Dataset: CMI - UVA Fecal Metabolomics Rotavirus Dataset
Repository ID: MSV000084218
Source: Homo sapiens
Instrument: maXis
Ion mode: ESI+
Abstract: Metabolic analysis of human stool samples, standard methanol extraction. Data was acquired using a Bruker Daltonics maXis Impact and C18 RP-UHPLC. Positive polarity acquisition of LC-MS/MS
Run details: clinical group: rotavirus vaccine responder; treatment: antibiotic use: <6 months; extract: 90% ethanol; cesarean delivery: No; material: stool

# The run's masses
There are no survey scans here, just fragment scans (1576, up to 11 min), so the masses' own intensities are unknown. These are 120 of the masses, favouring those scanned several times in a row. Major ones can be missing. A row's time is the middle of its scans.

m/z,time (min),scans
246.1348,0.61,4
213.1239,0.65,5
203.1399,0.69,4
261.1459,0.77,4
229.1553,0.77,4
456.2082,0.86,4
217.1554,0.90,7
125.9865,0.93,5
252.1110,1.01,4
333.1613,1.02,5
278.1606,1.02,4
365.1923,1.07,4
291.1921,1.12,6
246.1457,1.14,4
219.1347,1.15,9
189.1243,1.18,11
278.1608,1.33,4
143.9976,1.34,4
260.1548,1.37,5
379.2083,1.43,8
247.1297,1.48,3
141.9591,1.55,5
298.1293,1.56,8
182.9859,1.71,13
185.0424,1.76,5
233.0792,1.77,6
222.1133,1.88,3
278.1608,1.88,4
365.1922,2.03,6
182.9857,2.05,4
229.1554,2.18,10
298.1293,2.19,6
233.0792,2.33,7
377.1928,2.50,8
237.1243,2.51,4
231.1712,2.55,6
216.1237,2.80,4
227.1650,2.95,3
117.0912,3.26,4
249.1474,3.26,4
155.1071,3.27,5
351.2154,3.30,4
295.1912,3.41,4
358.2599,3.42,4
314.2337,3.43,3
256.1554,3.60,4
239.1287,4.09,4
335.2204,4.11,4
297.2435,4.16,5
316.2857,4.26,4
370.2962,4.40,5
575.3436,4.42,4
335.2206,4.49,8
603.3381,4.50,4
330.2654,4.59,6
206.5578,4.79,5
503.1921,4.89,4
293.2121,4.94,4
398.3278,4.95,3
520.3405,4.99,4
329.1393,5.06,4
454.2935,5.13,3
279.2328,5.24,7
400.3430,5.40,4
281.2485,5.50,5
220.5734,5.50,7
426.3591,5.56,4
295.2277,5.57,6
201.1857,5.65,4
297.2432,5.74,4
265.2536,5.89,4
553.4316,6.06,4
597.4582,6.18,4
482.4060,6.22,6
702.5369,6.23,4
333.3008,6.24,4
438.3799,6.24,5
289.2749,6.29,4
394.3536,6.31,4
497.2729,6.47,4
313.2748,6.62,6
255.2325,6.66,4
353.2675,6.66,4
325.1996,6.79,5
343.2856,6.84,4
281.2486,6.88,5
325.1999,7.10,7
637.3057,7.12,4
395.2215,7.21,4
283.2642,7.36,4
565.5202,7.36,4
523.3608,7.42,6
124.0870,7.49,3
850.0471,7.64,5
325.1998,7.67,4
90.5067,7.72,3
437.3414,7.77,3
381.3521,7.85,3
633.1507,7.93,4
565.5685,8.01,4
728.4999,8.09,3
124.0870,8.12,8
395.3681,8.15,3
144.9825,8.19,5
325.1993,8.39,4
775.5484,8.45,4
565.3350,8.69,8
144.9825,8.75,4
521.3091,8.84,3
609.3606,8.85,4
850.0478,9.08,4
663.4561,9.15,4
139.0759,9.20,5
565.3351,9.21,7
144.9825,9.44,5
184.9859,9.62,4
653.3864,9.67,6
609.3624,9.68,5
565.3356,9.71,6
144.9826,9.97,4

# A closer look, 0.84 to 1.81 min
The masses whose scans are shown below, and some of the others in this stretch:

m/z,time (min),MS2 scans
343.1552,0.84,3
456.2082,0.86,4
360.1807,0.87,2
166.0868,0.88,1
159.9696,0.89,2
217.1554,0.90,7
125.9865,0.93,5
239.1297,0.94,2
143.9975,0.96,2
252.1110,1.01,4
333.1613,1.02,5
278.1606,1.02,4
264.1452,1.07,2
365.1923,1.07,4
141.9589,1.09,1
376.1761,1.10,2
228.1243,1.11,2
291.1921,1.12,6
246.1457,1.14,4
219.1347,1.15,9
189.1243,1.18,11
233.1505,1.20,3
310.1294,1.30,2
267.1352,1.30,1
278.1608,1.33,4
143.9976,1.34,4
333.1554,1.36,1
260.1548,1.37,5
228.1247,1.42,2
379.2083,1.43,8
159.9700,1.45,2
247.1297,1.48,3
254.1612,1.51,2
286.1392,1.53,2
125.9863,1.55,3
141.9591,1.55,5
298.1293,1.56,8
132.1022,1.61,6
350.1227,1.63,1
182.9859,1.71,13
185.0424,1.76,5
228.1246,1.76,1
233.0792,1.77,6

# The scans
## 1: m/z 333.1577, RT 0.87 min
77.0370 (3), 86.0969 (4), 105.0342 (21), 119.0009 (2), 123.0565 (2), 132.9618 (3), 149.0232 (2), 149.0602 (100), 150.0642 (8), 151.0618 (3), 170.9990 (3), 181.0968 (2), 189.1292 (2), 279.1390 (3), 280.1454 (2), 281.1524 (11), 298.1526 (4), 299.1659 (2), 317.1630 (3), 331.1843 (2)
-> Candidate ion formulas, none certain: C14H26N2O5P+ 0.24.

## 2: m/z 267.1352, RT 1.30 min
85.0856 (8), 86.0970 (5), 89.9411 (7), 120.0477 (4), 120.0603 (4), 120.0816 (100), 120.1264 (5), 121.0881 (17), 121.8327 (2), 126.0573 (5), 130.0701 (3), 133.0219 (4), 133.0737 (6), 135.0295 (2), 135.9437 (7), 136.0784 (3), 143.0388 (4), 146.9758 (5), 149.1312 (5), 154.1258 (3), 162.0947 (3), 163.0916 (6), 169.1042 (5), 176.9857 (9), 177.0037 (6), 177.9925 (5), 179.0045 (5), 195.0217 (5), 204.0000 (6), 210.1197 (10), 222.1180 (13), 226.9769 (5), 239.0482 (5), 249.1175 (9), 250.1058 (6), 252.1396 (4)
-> Candidate ion formulas, none certain: C13H19N2O4+ 0.16. By mass alone: 120.0816 C8H10N+. Possible markers: 120.0816 (phenylalanine immonium).

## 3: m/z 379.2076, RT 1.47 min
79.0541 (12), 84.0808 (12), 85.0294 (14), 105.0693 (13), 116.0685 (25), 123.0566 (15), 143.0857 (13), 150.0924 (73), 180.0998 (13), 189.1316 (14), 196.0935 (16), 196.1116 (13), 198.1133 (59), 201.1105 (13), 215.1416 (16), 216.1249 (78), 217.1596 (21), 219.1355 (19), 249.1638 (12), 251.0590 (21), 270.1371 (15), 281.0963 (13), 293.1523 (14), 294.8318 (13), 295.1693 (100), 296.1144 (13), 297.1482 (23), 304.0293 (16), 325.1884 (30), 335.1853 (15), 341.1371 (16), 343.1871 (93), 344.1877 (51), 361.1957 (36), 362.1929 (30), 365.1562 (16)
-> Tentative composition C16H31N2O8+. This scan alone may not settle the call.

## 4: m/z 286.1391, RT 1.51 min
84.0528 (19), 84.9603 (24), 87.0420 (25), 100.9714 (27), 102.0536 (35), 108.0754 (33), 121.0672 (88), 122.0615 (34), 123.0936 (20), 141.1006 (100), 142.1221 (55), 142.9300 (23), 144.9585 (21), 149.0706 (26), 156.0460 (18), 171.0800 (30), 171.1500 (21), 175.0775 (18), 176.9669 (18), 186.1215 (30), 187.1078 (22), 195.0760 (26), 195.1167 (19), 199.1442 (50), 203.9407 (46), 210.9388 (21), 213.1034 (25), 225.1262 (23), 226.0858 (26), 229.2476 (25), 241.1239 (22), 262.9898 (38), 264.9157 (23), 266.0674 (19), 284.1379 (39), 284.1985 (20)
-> Neutral losses: C3H9NO2 to 195.0760. By mass alone: 171.1500 C9H19N2O+.

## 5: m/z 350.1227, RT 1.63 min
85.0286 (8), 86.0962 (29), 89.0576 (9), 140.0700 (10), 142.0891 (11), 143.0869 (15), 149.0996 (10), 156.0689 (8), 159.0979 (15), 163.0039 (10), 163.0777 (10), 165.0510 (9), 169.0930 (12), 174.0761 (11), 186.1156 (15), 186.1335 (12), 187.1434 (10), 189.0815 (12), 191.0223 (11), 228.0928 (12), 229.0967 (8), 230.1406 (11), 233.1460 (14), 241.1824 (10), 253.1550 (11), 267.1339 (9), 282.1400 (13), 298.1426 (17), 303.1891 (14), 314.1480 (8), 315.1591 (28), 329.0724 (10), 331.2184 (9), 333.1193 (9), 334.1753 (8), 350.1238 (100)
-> By mass alone: 86.0962 C5H12N+, 85.0286 C4H5O2+. Possible markers: 86.0962 (leucine or isoleucine immonium).

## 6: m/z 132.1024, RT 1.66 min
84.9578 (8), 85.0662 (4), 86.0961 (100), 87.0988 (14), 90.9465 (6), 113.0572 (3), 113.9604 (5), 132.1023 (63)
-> Tentatively Leucine, CC(C)CC(N)C(=O)O or a related isomer (C6H13NO2, [M+H]+).

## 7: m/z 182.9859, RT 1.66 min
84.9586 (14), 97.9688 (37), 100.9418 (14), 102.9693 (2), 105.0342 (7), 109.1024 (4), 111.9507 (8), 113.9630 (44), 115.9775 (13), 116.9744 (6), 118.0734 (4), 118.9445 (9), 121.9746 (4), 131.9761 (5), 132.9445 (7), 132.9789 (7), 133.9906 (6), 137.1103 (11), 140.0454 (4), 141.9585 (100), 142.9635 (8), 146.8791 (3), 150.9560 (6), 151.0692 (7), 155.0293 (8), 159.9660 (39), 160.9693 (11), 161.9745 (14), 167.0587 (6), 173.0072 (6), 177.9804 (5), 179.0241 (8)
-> Likely inorganic or metal-containing ion.

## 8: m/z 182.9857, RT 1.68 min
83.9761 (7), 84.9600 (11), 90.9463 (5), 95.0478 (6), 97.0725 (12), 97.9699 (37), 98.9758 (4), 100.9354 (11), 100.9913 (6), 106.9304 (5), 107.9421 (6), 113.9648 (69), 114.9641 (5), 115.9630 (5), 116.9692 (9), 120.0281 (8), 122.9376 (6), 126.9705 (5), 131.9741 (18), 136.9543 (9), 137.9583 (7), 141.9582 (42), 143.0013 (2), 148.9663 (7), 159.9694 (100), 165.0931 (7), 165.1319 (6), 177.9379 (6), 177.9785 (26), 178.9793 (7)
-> Likely inorganic or metal-containing ion.

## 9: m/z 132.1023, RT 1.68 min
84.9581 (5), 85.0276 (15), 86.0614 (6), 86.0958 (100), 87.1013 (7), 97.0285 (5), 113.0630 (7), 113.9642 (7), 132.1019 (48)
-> Tentatively Leucine, CC(C)CC(N)C(=O)O or a related isomer (C6H13NO2, [M+H]+). This scan alone may not settle the call.

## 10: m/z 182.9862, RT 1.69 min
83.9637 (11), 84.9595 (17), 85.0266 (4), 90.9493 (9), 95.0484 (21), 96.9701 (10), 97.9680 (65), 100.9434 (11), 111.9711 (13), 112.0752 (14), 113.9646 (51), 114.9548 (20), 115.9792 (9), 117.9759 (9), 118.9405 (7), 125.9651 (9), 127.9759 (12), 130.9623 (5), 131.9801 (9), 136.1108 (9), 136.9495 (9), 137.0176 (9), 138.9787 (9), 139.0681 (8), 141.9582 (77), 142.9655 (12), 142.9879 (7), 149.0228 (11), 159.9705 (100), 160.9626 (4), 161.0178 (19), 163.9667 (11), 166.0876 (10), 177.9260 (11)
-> Likely inorganic or metal-containing ion.

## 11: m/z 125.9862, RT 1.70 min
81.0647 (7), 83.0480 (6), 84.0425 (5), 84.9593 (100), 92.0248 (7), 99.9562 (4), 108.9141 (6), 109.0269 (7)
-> Likely inorganic or metal-containing ion.

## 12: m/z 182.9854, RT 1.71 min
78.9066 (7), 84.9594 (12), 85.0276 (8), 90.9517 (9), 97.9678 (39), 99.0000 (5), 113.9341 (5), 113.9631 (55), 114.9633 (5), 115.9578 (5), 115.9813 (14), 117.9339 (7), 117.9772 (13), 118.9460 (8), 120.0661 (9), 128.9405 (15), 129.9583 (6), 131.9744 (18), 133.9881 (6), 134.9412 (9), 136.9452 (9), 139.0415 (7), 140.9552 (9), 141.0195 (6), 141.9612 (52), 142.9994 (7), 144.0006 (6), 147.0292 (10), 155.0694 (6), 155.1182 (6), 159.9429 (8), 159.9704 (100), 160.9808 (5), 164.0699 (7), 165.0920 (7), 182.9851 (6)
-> Likely inorganic or metal-containing ion.

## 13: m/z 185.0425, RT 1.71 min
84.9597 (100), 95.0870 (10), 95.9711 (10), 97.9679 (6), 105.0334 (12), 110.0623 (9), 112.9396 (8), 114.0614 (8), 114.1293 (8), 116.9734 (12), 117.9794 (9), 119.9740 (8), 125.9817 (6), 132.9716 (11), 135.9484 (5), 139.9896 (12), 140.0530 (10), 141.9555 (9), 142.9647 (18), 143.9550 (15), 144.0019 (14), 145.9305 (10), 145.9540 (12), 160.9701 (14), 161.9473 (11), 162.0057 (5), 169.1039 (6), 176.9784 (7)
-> Tentative composition C12H9S+. Some main peaks are unassigned, so the spectrum may be mixed.

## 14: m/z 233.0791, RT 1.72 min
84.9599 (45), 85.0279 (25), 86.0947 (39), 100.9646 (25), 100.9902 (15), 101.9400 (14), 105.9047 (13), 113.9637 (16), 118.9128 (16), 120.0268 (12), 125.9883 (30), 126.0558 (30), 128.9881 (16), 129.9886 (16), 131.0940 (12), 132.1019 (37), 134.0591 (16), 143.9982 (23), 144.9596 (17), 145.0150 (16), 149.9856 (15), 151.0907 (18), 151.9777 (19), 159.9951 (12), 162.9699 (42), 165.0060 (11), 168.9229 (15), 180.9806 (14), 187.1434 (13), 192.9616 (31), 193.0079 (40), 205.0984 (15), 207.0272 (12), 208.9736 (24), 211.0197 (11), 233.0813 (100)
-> By mass alone: 126.0558 C6H8NO2+, 85.0279 C4H5O2+.

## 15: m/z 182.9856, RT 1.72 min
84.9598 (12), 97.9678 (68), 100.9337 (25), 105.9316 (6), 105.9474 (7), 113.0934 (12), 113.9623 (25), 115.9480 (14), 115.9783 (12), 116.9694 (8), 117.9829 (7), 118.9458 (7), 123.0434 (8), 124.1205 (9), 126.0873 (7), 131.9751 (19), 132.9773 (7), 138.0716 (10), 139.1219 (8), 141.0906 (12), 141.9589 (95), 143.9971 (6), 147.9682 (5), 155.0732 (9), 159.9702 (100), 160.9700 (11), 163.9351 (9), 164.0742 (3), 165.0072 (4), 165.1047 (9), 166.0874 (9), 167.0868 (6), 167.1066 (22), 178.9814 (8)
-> Likely inorganic or metal-containing ion.

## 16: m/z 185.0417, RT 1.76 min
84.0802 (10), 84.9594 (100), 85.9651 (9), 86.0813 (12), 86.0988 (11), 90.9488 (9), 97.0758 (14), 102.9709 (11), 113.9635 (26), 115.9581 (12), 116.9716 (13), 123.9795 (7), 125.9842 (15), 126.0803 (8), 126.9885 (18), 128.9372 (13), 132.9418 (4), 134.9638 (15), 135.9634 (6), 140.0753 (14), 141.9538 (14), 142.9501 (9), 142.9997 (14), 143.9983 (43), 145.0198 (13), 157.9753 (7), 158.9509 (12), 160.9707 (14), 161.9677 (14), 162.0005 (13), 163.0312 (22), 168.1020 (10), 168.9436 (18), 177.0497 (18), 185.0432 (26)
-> Not annotated.

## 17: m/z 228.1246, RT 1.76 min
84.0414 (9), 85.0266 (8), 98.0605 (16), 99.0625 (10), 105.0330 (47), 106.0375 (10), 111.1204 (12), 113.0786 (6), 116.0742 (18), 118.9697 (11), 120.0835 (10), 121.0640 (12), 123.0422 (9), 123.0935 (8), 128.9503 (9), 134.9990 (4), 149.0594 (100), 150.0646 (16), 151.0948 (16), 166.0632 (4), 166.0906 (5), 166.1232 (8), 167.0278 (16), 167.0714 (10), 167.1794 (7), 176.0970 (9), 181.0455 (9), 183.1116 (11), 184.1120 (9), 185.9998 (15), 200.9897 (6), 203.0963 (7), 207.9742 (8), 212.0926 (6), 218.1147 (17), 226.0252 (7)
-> [M+NH4]+ of C11H14O4, probably 2-(2-Hydroxyethoxy)ethyl benzoate, O=C(OCCOCCO)c1ccccc1. Class: Benzene and substituted derivatives. This scan alone may not settle the call.
Ranked candidates for C11H14O4 [M+NH4]+:
  2-(2-Hydroxyethoxy)ethyl benzoate, O=C(OCCOCCO)c1ccccc1: 0.78
  something else: 0.22

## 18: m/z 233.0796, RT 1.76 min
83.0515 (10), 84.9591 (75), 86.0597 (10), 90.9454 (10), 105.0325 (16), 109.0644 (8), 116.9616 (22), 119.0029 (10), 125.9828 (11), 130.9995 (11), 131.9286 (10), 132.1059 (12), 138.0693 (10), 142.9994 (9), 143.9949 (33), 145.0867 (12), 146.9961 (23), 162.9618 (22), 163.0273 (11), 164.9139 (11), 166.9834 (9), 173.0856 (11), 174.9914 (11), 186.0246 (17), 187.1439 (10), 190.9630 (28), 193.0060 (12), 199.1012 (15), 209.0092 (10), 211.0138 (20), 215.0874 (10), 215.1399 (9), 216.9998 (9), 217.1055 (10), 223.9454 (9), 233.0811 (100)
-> Appears at about the same time as scan 17, and the two masses fit one molecule, C11H14O4, as [M+NH4]+ there and [M+Na]+ here. Without that clue: By mass alone: 145.0867 C7H13O3+, 86.0597 C4H8NO+.

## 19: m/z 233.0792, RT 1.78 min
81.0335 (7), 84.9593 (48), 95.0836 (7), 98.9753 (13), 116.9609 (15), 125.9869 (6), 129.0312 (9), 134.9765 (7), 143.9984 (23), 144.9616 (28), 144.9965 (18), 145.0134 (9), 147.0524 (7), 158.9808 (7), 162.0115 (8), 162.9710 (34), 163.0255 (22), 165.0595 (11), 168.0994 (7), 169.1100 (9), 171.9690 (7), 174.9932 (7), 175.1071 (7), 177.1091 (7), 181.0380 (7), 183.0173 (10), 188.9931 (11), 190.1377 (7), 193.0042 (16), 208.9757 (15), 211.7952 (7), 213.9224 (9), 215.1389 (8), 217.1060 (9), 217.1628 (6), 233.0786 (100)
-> Comes out with scan 17, and the two masses fit one molecule, C11H14O4, as [M+NH4]+ there and [M+Na]+ here. The ion is then C11H14NaO4+.

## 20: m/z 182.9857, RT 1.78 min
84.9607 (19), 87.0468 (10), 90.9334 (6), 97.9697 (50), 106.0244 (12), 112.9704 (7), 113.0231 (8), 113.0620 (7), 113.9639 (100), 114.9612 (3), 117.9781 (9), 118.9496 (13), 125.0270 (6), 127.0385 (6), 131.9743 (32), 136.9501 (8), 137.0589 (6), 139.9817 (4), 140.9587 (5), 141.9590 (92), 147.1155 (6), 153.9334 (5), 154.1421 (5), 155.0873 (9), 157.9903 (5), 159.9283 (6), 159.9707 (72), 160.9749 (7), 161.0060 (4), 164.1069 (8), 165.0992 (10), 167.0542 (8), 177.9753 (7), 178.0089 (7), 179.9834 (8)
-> Likely inorganic or metal-containing ion.

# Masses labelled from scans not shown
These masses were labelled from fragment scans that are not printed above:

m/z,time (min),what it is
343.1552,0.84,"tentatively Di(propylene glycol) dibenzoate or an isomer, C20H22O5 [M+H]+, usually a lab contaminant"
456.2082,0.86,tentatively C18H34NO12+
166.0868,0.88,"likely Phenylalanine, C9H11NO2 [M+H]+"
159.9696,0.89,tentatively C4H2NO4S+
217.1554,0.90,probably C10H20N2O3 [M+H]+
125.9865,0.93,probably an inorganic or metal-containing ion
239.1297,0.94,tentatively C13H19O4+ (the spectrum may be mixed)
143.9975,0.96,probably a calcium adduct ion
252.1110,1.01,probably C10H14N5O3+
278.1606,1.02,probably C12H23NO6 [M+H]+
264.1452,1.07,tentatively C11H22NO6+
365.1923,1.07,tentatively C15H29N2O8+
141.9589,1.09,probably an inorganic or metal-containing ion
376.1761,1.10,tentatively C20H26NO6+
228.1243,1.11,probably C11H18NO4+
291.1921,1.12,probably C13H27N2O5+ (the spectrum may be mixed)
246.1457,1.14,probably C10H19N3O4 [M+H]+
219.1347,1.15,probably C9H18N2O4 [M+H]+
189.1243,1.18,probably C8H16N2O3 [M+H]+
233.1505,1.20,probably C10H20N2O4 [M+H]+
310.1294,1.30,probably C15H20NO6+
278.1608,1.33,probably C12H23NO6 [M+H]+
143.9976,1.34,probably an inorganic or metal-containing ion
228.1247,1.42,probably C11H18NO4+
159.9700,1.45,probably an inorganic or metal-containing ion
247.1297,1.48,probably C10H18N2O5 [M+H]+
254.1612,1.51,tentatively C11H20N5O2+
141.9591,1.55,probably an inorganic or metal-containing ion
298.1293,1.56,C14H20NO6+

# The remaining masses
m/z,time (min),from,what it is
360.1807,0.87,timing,"probably [M+NH4]+ of the molecule that gives 343.1552 (tentatively Di(propylene glycol) dibenzoate or an isomer), usually a lab contaminant"
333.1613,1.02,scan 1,not assigned
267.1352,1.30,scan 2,not assigned
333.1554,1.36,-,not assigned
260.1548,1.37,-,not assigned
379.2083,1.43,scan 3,tentatively C16H31N2O8+
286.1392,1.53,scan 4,not assigned
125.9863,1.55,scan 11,probably an inorganic or metal-containing ion
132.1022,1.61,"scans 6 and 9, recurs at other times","tentatively Leucine or an isomer, C6H13NO2 [M+H]+ (perhaps background, or a peak's tail)"
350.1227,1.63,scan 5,not assigned
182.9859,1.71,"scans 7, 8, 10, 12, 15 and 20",probably an inorganic or metal-containing ion
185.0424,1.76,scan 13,tentatively C12H9S+ (the spectrum may be mixed)
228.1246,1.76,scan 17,"likely 2-(2-Hydroxyethoxy)ethyl benzoate, C11H14O4 [M+NH4]+, usually a lab contaminant"
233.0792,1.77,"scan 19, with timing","probably [M+Na]+ of the molecule that gives 228.1246 (likely 2-(2-Hydroxyethoxy)ethyl benzoate), usually a lab contaminant"

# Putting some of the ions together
- At 0.84 min, 2 masses probably come from one molecule, tentatively Di(propylene glycol) dibenzoate or an isomer (C20H22O5), usually a lab contaminant: 343.1552 [M+H]+ and 360.1807 [M+NH4]+.
- At 1.76 min, 2 masses probably come from one molecule, likely 2-(2-Hydroxyethoxy)ethyl benzoate (C11H14O4), usually a lab contaminant: 228.1246 [M+NH4]+ and 233.0792 [M+Na]+.